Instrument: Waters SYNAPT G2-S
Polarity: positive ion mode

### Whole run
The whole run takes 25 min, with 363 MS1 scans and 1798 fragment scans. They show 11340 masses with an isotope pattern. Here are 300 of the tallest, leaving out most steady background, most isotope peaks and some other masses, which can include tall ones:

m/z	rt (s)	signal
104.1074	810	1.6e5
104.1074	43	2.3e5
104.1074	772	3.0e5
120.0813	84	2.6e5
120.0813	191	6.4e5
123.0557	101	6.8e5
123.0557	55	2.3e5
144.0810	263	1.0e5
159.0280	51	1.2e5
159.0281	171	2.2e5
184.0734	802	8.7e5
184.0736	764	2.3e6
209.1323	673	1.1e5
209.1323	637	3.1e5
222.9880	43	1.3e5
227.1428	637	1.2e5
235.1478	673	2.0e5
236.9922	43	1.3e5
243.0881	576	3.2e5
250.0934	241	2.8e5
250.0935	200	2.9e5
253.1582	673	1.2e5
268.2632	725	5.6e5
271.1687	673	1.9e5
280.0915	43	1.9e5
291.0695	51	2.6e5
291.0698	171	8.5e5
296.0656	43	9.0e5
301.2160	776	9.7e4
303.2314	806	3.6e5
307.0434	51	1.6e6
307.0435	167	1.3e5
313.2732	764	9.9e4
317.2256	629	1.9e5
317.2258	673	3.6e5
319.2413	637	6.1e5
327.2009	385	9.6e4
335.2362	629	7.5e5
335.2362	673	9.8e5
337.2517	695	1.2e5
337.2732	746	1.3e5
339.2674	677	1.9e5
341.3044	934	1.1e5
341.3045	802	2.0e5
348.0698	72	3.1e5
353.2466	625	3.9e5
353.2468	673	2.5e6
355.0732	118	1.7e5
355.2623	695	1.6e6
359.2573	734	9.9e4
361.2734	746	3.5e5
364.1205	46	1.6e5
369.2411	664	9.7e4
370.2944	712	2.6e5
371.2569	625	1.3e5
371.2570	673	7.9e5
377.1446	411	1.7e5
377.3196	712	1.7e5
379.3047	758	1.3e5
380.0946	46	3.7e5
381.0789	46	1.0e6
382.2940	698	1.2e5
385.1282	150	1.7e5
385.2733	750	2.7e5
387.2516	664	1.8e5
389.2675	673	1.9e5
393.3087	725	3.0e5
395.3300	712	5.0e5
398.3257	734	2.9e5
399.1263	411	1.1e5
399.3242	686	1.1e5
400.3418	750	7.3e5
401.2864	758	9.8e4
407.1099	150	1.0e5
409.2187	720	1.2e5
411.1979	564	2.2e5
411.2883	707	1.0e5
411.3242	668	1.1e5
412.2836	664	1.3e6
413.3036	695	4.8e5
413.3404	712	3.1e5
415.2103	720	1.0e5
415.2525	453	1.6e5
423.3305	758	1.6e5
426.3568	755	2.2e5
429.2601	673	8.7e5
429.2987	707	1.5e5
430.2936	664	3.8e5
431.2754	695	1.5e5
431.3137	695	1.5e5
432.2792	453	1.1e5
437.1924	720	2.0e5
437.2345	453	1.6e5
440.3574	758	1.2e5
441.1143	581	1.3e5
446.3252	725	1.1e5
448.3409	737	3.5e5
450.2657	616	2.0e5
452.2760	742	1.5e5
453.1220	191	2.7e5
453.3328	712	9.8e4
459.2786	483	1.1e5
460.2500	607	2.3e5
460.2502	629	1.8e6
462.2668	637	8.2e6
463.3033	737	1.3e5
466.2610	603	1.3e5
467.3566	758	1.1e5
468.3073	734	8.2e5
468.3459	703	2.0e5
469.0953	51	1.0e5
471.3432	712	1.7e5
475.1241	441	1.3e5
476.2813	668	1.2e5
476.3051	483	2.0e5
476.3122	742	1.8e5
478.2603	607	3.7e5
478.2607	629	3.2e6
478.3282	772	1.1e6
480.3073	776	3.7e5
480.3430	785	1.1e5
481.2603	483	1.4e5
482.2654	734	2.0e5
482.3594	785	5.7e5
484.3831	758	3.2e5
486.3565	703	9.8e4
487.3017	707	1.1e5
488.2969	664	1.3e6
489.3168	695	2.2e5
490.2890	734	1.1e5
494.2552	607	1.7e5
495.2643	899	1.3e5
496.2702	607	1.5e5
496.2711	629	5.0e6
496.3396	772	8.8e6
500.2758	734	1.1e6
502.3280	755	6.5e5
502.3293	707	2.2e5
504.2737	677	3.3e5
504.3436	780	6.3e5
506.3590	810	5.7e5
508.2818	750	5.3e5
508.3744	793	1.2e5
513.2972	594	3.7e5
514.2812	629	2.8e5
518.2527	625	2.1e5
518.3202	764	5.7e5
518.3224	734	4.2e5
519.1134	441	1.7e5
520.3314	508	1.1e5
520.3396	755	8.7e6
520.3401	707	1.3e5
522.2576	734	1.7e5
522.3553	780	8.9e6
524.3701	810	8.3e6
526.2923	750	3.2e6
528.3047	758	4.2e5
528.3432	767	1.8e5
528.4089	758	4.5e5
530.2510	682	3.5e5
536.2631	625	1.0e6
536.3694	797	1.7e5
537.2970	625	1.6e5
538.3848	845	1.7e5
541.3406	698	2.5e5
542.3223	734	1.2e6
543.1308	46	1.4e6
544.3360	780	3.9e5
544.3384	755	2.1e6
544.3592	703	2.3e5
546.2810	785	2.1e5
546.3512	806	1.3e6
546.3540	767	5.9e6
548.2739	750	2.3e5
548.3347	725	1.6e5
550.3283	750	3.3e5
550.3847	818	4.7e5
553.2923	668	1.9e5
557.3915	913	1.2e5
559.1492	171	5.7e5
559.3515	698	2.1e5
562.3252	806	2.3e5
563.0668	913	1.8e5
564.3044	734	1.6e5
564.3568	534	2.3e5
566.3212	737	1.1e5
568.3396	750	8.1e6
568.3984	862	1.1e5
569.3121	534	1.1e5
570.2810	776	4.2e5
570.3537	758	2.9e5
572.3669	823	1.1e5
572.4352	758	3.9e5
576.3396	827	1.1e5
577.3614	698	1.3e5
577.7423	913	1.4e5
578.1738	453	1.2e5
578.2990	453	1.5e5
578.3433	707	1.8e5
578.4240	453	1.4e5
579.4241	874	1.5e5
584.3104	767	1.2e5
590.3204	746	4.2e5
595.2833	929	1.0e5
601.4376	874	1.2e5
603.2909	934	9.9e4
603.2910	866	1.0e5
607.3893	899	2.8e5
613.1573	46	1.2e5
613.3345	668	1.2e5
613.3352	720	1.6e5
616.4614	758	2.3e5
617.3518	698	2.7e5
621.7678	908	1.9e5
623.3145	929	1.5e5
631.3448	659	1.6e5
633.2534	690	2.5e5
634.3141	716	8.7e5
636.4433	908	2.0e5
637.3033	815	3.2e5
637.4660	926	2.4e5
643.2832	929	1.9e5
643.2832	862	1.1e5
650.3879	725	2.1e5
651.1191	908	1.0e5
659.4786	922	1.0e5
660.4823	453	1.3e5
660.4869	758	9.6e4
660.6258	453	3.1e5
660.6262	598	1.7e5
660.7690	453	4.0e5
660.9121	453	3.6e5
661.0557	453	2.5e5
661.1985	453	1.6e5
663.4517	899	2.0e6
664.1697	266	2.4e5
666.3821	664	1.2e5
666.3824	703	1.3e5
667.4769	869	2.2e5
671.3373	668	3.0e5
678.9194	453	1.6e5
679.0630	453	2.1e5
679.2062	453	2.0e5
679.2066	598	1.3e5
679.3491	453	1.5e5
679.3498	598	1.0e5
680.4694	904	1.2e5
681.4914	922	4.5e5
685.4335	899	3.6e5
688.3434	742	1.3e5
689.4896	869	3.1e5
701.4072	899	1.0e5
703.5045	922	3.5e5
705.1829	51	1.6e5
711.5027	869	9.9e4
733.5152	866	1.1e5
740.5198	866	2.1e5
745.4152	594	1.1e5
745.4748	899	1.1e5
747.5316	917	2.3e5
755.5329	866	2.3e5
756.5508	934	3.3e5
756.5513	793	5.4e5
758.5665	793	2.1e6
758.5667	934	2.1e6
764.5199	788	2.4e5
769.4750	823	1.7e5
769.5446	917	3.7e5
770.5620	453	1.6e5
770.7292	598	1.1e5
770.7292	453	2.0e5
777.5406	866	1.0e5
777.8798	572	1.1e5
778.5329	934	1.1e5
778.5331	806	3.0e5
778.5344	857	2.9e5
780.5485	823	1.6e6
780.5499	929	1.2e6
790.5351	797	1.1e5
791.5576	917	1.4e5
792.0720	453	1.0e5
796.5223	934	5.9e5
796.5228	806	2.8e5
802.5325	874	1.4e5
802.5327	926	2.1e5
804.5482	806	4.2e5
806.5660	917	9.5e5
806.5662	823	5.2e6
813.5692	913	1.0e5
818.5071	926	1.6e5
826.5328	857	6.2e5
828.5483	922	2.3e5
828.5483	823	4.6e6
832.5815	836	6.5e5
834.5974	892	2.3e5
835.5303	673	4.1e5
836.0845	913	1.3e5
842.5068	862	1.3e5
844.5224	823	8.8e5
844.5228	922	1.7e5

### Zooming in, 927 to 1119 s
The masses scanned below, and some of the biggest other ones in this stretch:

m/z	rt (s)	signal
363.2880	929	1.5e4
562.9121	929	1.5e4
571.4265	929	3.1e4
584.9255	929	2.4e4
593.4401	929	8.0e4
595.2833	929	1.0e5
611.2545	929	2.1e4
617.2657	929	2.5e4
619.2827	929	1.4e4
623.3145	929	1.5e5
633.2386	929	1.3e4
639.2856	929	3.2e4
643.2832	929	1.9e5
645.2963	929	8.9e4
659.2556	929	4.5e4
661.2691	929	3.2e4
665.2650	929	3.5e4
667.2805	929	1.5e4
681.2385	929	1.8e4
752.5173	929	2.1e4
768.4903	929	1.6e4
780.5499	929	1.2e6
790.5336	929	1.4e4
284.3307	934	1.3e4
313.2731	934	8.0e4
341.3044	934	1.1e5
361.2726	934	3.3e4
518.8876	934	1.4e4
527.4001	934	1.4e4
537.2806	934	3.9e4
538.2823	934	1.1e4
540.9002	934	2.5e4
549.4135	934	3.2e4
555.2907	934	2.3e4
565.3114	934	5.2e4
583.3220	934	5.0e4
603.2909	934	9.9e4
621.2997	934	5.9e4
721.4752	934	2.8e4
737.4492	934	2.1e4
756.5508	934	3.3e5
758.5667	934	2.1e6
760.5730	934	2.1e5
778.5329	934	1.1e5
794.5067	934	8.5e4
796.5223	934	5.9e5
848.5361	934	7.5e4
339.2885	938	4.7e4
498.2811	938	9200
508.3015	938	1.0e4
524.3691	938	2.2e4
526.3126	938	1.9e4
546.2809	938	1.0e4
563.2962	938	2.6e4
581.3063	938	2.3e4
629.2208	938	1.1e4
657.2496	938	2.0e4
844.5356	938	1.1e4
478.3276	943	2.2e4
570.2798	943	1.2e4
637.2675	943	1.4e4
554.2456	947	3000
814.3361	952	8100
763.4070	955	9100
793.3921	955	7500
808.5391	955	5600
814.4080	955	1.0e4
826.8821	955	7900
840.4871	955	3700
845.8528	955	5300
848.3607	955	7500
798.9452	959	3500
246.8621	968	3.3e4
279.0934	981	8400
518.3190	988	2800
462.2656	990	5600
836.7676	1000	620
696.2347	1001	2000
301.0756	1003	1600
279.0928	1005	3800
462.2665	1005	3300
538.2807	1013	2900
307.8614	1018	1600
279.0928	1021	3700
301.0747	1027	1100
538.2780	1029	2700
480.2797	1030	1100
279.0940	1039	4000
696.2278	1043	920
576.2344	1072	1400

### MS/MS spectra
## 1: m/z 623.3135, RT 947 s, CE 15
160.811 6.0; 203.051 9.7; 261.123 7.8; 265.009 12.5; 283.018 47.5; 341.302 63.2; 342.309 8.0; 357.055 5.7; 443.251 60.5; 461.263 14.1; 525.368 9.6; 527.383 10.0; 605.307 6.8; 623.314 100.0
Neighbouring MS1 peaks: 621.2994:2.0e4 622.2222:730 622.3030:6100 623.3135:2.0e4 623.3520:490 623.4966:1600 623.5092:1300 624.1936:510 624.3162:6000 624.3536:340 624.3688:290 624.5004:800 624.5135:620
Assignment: Losses from the precursor: H2O to 605.307, C6H10O5 to 461.263, C6H12O6 to 443.251.

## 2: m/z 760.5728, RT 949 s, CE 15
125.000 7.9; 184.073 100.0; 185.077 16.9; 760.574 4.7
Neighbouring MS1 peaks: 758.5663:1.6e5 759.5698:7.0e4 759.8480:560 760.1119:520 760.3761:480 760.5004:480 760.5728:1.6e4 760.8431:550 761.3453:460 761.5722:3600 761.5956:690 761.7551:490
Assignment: Tentatively the lipid PC 34:2 (C42H80NO8P, [M+H]+). The selected precursor is its M+2 isotope peak.

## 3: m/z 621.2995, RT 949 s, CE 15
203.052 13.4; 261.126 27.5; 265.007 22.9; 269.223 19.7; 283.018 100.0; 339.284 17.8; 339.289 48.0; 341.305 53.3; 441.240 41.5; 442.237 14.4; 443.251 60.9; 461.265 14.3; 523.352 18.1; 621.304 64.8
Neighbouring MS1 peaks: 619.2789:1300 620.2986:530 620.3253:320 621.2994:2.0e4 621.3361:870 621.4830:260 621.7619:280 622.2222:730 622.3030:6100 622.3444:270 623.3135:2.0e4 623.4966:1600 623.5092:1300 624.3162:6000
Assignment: Composition C27H51NaO12P+; not identified further.

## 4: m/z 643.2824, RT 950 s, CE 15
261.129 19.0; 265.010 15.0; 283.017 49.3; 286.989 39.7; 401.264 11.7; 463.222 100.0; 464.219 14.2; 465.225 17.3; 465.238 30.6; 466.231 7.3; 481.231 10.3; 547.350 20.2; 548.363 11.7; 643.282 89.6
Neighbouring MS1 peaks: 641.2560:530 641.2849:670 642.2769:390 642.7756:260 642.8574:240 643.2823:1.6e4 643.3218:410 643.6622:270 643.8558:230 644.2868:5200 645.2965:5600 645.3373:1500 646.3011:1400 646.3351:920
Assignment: Losses from the precursor: C6H10O5 to 481.231, C6H12O6 to 463.222.

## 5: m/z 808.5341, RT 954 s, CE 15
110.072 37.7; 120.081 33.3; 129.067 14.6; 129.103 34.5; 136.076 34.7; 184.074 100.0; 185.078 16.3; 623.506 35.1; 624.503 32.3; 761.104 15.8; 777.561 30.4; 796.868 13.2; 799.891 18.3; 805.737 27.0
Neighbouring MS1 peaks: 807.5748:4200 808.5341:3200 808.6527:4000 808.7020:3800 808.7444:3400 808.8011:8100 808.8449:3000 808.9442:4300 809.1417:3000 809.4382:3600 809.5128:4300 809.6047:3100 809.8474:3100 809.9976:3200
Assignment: Small ions: 136.076 C8H10NO+, 129.103 C6H13N2O+, 120.081 C8H10N+. The spectrum may be mixed.

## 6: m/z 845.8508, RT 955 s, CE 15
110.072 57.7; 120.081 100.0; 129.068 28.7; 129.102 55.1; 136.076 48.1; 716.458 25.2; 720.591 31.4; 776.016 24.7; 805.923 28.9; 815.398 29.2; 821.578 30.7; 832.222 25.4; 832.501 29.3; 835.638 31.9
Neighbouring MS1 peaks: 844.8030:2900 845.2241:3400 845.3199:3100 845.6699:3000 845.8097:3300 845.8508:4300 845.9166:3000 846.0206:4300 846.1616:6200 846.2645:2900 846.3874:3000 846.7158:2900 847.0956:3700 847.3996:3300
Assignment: Small ions: 136.076 C8H10NO+, 120.081 C8H10N+, 110.072 C5H8N3+. The spectrum may be mixed.

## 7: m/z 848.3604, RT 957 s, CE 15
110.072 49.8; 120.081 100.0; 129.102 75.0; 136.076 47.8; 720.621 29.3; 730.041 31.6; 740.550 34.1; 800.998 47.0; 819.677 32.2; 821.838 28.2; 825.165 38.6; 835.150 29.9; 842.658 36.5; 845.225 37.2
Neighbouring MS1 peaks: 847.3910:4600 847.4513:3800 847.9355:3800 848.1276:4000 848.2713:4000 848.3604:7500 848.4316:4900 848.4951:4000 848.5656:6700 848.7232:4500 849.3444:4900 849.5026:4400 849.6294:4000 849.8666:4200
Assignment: Small ions: 136.076 C8H10NO+, 120.081 C8H10N+. The spectrum may be mixed.

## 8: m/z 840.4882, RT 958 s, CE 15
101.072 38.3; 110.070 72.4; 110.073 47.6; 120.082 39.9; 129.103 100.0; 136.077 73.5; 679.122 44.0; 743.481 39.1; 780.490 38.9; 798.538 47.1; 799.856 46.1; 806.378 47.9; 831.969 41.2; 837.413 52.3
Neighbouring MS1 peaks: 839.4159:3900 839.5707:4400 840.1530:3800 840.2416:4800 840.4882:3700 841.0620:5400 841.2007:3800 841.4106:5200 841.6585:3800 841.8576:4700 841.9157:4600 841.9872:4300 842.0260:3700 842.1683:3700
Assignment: Ion formula probably C44H77KNNaO8P+. This ion alone may not settle the call. Some main peaks are unassigned, so the spectrum may be mixed. The spectrum may be mixed.

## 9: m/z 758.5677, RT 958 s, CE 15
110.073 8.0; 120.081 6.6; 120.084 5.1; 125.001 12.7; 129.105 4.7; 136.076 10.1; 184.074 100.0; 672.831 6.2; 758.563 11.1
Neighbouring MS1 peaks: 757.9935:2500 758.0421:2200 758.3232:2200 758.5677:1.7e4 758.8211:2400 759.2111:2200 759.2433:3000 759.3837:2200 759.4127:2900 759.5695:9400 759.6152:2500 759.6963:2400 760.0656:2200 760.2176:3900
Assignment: C42H81NO8P+; most likely C42H80NO8P as [M+H]+. No structure assigned. The spectrum may be mixed.
Peaks: 120.081 = C8H10N+; 125.001 = C2H6O4P+; 136.076 = C8H10NO+; 184.074 = C5H15NO4P+

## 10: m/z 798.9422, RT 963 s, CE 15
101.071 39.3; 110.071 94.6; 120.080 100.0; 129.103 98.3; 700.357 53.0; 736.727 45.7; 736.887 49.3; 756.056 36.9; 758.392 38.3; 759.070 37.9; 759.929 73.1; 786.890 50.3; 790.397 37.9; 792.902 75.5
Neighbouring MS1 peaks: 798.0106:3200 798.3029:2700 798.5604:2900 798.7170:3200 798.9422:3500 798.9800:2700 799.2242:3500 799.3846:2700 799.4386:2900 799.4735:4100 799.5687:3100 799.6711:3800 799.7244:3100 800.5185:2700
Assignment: Small ions: 129.103 C6H13N2O+, 110.071 C5H8N3+, 101.071 C4H9N2O+. The spectrum may be mixed.

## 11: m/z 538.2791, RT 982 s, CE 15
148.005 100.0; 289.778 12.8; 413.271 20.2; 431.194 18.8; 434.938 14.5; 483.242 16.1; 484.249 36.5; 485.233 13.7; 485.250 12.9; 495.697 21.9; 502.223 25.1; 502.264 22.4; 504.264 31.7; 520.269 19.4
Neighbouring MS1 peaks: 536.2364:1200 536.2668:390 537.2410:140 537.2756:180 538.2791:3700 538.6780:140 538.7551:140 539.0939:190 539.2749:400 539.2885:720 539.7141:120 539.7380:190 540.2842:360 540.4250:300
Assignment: Composition C26H45NNaO7S+; not identified further.
Peaks: 148.005 = C2H7NNaO3S+; 413.271 = C21H42NaO4S+ loss of C5H3NO3

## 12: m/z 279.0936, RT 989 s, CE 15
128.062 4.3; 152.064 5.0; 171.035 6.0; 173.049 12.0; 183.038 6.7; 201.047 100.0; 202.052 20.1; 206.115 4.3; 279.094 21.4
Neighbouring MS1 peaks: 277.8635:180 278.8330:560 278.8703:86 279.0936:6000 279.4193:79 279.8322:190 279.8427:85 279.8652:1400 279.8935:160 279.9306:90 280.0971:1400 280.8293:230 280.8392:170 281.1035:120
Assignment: [M+H]+ of C18H15OP, probably Triphenylphosphine oxide, O=P(c1ccccc1)(c1ccccc1)c1ccccc1. A better scan would help confirm this.
Peaks: 201.047 = C12H10OP+ loss of C6H6; 279.094 = C18H16OP+ (precursor)
Structure candidates for C18H15OP [M+H]+, most likely first: Triphenylphosphine oxide, O=P(c1ccccc1)(c1ccccc1)c1ccccc1 0.78; other 0.22

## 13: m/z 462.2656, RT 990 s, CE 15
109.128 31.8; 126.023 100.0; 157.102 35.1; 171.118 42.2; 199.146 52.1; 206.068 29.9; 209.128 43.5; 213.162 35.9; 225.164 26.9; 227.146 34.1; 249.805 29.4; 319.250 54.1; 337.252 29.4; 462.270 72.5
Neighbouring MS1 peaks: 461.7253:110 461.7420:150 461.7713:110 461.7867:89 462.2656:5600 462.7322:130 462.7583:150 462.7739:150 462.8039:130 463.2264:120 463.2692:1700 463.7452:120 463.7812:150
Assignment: Ion formula probably C26H40NO4S+. A better scan would help confirm this.

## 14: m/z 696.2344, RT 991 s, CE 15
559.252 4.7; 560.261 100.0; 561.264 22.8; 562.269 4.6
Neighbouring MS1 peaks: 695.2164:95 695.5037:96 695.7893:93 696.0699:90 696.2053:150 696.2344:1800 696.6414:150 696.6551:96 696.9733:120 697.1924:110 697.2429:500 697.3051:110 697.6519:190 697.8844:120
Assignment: Ranked ion formulas (unconfirmed): C41H37F3NO4S+ 0.09; C44H36F2NO3S+ 0.09.

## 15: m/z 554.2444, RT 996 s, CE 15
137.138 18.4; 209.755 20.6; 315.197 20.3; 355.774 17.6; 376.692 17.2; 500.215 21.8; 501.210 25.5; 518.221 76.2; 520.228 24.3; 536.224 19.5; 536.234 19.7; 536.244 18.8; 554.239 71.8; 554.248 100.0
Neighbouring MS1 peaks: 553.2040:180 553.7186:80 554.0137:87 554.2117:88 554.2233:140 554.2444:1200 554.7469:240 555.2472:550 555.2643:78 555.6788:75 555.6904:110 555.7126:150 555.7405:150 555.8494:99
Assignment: Ranked ion formulas (unconfirmed): C30H34F2N3O5+ 0.84; C27H35F3N3O6+ 0.08. Top candidate: [M+H]+ of C30H33F2N3O5. The spectrum may be mixed.

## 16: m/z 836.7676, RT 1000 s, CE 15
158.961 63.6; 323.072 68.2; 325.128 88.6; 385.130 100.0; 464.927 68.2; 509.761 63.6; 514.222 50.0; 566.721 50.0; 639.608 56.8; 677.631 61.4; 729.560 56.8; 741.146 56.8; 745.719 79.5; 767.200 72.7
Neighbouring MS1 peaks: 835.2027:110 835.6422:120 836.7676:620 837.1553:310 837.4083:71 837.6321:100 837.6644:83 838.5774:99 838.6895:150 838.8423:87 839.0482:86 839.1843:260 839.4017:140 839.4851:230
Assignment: Ion formula probably C52H102NO6+. Some main peaks are unassigned, so the spectrum may be mixed. The spectrum may be mixed.

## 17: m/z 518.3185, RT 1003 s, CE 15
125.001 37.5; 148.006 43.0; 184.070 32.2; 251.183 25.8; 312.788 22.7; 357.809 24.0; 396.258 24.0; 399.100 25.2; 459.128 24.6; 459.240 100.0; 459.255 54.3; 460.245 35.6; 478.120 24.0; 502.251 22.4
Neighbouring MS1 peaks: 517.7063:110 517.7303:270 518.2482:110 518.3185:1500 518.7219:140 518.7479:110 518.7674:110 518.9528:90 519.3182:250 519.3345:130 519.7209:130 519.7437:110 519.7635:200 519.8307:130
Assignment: Ion formula probably C24H50NNaO7P+. A better scan would help confirm this. Some main peaks are unassigned, so the spectrum may be mixed. The spectrum may be mixed.

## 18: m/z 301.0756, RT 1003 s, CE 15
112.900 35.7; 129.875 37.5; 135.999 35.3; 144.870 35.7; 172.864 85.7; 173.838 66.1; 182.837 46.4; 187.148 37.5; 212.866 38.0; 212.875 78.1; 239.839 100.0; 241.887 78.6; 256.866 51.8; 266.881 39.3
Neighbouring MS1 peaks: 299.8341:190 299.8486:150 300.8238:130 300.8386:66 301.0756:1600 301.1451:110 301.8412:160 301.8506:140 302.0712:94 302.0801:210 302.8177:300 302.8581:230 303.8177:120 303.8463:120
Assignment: Ion formula probably C18H15NaOP+. This ion alone may not settle the call. Some main peaks are unassigned, so the spectrum may be mixed.

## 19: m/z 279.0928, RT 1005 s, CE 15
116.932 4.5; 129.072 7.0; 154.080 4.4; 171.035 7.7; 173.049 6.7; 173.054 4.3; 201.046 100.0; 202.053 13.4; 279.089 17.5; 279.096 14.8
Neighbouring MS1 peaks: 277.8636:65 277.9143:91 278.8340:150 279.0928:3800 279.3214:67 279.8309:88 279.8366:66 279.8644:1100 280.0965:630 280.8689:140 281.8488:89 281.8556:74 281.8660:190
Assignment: Tentatively Triphenylphosphine oxide, O=P(c1ccccc1)(c1ccccc1)c1ccccc1 (C18H15OP, [M+H]+). Class: Benzene and substituted derivatives. A better scan would help confirm this.
Peaks: 201.046 = C12H10OP+ loss of C6H6; 279.096 = C18H16OP+ (precursor)
Structure candidates for C18H15OP [M+H]+, most likely first: Triphenylphosphine oxide, O=P(c1ccccc1)(c1ccccc1)c1ccccc1 0.58; other 0.42

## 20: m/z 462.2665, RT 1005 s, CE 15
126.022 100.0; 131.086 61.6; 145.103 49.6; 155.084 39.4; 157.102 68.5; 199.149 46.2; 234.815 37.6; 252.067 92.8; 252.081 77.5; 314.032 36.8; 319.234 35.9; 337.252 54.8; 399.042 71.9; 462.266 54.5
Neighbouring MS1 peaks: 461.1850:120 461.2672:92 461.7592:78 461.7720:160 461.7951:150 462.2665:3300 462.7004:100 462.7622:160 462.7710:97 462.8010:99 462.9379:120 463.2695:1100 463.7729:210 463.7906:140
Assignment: Small ions: 157.102 C12H13+, 131.086 C10H11+. Ranked ion formulas (unconfirmed): C26H40NO4S+ 0.20.

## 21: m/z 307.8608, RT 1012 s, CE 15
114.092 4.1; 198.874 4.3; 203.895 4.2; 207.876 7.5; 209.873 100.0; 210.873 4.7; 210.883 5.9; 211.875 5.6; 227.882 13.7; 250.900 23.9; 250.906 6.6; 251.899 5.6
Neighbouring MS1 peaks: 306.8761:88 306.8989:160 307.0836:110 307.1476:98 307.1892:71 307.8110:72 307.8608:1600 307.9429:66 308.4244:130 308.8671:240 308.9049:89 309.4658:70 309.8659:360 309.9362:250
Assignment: Likely inorganic or metal-containing ion. A better scan would help confirm this.

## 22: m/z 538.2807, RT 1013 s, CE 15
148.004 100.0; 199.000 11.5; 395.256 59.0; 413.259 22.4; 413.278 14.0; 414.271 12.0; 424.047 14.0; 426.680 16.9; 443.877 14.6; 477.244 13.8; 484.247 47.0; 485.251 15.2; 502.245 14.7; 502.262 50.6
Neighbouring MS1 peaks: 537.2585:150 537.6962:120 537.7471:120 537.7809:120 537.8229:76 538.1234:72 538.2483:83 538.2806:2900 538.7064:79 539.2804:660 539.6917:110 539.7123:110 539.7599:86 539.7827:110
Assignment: Tentatively Taurocholic acid, CC(CCC(=O)NCCS(=O)(=O)O)C1CCC2C3C(O)CC4CC(O)CCC4(C)C3CC(O)C12C or a related isomer (C26H45NO7S, [M+Na]+).
Peaks: 413.259 = C19H41O7S+ loss of C7H4NNa; 413.278 = C22H39NO6+•

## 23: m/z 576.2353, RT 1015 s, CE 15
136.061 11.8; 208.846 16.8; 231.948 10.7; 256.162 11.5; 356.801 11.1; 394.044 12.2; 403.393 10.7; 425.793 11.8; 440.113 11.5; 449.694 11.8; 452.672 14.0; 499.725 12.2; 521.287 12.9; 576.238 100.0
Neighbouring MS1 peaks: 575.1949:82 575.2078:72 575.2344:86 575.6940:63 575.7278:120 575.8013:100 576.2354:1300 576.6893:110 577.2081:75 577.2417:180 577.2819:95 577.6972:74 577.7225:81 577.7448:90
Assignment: Ion formula probably C26H44KNNaO7S+. This ion alone may not settle the call.

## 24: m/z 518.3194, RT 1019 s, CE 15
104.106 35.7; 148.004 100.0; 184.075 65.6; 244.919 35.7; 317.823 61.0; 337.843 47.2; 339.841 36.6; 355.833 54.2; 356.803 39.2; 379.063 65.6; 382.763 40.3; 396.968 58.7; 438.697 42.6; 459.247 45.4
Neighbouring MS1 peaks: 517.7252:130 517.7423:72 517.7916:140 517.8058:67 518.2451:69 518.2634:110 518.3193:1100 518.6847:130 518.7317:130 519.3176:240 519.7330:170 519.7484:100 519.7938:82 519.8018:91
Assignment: Ion formula probably C24H50NNaO7P+. This ion alone may not settle the call. Some main peaks are unassigned, so the spectrum may be mixed. The spectrum may be mixed.

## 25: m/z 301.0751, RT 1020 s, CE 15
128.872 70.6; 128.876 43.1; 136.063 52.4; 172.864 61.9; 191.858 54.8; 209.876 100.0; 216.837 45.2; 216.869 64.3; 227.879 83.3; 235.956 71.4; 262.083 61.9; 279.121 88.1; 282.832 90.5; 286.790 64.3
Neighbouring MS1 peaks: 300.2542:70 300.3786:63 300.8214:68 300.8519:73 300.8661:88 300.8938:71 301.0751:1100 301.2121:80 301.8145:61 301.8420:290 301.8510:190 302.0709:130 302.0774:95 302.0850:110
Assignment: Composition C18H15NaOP+; not identified further. This ion alone may not settle the call. Some main peaks are unassigned, so the spectrum may be mixed.

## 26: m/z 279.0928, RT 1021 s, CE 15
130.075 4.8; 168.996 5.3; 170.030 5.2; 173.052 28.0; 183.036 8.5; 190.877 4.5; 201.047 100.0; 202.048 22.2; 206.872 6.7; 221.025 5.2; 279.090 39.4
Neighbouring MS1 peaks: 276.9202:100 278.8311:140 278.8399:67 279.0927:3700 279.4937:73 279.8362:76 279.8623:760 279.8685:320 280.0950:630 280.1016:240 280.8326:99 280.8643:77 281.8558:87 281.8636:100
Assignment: C18H16OP+; most likely C18H15OP as [M+H]+. No structure assigned. Class: Benzene and substituted derivatives. A better scan would help confirm this.
Peaks: 201.047 = C12H10OP+ loss of C6H6
Structure candidates for C18H15OP [M+H]+, most likely first: Triphenylphosphine oxide, O=P(c1ccccc1)(c1ccccc1)c1ccccc1 0.10; other 0.90

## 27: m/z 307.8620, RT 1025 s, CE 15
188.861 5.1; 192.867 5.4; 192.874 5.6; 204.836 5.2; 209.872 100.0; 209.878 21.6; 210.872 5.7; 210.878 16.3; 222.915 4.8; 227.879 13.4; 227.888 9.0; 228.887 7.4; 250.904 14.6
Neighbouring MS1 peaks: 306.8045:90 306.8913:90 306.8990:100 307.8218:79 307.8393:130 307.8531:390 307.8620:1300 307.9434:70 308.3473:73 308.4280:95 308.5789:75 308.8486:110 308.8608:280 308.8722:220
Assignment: Likely inorganic or metal-containing ion. A better scan would help confirm this. The spectrum may be mixed.

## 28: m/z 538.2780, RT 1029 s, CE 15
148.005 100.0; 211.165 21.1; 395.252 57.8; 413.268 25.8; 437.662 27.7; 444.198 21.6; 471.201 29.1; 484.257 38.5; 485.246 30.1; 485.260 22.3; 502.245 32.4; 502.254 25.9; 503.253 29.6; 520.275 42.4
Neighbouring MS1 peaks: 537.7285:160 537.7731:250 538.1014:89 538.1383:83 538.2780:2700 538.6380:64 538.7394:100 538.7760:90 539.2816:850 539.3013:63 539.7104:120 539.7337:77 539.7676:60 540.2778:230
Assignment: Composition C26H45NNaO7S+; not identified further. A better scan would help confirm this.

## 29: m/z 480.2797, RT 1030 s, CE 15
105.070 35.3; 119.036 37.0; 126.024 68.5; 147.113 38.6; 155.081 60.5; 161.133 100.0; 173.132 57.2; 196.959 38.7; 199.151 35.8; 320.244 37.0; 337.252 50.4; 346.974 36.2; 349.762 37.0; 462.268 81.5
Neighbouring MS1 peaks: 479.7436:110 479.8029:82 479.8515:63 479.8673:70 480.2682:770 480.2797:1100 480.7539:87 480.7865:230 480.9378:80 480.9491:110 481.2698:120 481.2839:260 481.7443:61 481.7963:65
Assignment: Ion formula probably C22H42NO10+. This spectrum alone may not be enough to confirm it. Some main peaks are unassigned, so the spectrum may be mixed. The spectrum may be mixed.

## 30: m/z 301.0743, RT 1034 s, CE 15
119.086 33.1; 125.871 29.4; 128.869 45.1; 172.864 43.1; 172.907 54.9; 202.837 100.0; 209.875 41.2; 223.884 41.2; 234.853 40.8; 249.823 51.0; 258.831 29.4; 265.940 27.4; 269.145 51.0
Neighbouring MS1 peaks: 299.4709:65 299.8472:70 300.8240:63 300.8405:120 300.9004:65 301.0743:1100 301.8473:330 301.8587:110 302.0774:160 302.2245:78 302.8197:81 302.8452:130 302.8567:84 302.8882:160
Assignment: Composition C18H15NaOP+; not identified further. This ion alone may not settle the call. Some main peaks are unassigned, so the spectrum may be mixed.

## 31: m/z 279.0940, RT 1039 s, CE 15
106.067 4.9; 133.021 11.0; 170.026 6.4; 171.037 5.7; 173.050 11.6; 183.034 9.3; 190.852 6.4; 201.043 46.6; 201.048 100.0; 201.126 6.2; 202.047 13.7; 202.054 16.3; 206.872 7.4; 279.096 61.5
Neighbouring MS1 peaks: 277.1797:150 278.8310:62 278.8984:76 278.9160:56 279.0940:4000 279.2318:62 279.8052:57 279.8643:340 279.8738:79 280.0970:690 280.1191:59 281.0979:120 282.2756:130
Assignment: Composition C18H16OP+; not identified further. A better scan would help confirm this.

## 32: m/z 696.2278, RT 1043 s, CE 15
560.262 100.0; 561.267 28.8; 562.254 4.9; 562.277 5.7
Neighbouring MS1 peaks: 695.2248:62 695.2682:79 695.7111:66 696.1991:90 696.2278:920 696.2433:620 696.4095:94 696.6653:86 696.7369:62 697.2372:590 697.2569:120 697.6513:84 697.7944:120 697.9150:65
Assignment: Ranked ion formulas (unconfirmed): C36H42NO9S2+ 0.11. The spectrum may be mixed.

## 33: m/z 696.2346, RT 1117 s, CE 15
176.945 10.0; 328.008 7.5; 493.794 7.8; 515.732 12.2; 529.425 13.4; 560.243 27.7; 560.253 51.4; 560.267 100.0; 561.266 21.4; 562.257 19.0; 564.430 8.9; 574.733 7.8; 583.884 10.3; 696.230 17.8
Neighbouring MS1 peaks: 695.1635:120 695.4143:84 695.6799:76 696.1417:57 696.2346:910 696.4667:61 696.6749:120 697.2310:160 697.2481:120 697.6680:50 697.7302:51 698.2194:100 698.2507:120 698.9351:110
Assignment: Ranked ion formulas (unconfirmed): C38H38N3O8S+ 0.12.

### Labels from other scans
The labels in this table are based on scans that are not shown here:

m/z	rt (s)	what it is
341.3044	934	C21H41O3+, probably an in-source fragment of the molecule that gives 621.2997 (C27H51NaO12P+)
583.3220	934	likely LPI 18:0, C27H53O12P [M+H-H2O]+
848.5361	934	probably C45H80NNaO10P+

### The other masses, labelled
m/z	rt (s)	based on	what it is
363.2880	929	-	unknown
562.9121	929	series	probably an ethoxylated polymer, in a series with steps of C2H4O
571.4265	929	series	probably an ethoxylated polymer, in a series with steps of C2H4O
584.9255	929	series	probably an ethoxylated polymer, in a series with steps of C2H4O
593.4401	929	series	probably an ethoxylated polymer, in a series with steps of C2H4O
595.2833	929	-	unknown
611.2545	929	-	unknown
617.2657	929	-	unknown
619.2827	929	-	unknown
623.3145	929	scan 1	unknown
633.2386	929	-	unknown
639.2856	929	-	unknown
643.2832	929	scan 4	unknown
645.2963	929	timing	probably [M+2Na-H]+ of the molecule that gives 583.3220 (likely LPI 18:0)
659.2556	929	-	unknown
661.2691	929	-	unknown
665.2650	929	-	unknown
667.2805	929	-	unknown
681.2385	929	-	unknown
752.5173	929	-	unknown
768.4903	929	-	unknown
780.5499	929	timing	probably [M+Na]+ of the molecule that gives 758.5667 (C42H80NO8P)
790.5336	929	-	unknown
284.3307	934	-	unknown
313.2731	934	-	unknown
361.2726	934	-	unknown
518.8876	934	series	probably an ethoxylated polymer, in a series with steps of C2H4O
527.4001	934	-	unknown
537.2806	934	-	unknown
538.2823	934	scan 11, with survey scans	probably an isotope peak of 537.2806, and not the ion that its scan alone suggests
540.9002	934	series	probably an ethoxylated polymer, in a series with steps of C2H4O
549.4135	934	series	probably an ethoxylated polymer, in a series with steps of C2H4O
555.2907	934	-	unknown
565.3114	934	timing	probably [M+H-2H2O]+ of the molecule that gives 583.3220 (likely LPI 18:0)
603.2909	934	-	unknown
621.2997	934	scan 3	probably C27H51NaO12P+
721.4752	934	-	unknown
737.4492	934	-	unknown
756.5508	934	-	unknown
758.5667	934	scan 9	probably C42H80NO8P [M+H]+ (the spectrum may be mixed)
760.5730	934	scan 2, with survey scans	probably an isotope peak of 758.5667
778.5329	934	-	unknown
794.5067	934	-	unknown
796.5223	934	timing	probably [M+K]+ of the molecule that gives 758.5667 (C42H80NO8P)
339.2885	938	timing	probably an in-source fragment of the molecule that gives 621.2997 (C27H51NaO12P+)
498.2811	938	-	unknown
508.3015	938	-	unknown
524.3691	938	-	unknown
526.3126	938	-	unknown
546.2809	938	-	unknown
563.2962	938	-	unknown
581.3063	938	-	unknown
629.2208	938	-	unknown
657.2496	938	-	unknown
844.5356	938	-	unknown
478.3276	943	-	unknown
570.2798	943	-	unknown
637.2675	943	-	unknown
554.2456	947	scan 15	unknown
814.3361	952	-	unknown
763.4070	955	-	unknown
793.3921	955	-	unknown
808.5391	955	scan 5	unknown
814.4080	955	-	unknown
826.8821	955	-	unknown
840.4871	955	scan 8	tentatively C44H77KNNaO8P+ (the spectrum may be mixed)
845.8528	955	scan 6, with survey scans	probably an isotope peak of 845.1744
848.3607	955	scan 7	unknown
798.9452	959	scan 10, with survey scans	probably an isotope peak of 798.6006
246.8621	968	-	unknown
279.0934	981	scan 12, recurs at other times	likely Triphenylphosphine oxide, C18H15OP [M+H]+, usually a lab contaminant (perhaps background, or a peak's tail)
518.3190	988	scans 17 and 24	tentatively C24H50NNaO7P+ (the spectrum may be mixed)
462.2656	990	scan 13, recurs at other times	tentatively C26H40NO4S+ (perhaps background, or a peak's tail)
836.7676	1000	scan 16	tentatively C52H102NO6+ (the spectrum may be mixed)
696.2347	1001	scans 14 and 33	unknown
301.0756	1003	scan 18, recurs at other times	tentatively C18H15NaOP+ (the spectrum may be mixed) (perhaps background, or a peak's tail)
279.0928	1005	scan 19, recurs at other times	tentatively Triphenylphosphine oxide, C18H15OP [M+H]+, usually a lab contaminant (perhaps background, or a peak's tail)
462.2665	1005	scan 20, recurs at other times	unknown (perhaps background, or a peak's tail)
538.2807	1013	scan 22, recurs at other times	tentatively Taurocholic acid or an isomer, C26H45NO7S [M+Na]+ (perhaps background, or a peak's tail)
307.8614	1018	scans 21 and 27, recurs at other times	probably an inorganic or metal-containing ion (perhaps background, or a peak's tail)
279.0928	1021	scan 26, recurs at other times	probably C18H15OP [M+H]+ (perhaps background, or a peak's tail)
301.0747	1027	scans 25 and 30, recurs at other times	probably C18H15NaOP+ (the spectrum may be mixed) (perhaps background, or a peak's tail)
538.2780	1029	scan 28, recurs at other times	probably C26H45NNaO7S+ (perhaps background, or a peak's tail)
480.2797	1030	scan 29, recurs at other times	tentatively C22H42NO10+ (the spectrum may be mixed) (perhaps background, or a peak's tail)
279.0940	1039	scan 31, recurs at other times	probably C18H16OP+ (perhaps background, or a peak's tail)
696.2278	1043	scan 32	unknown
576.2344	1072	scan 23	tentatively C26H44KNNaO7S+

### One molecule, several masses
- At 934 s, 3 masses probably come from one molecule, likely LPI 18:0 (C27H53O12P): 583.3220 [M+H-H2O]+, 565.3114 [M+H-2H2O]+ and 645.2963 [M+2Na-H]+.
- At 934 s, 3 masses probably come from one molecule, C42H80NO8P: 758.5667 [M+H]+, 780.5499 [M+Na]+ and 796.5223 [M+K]+.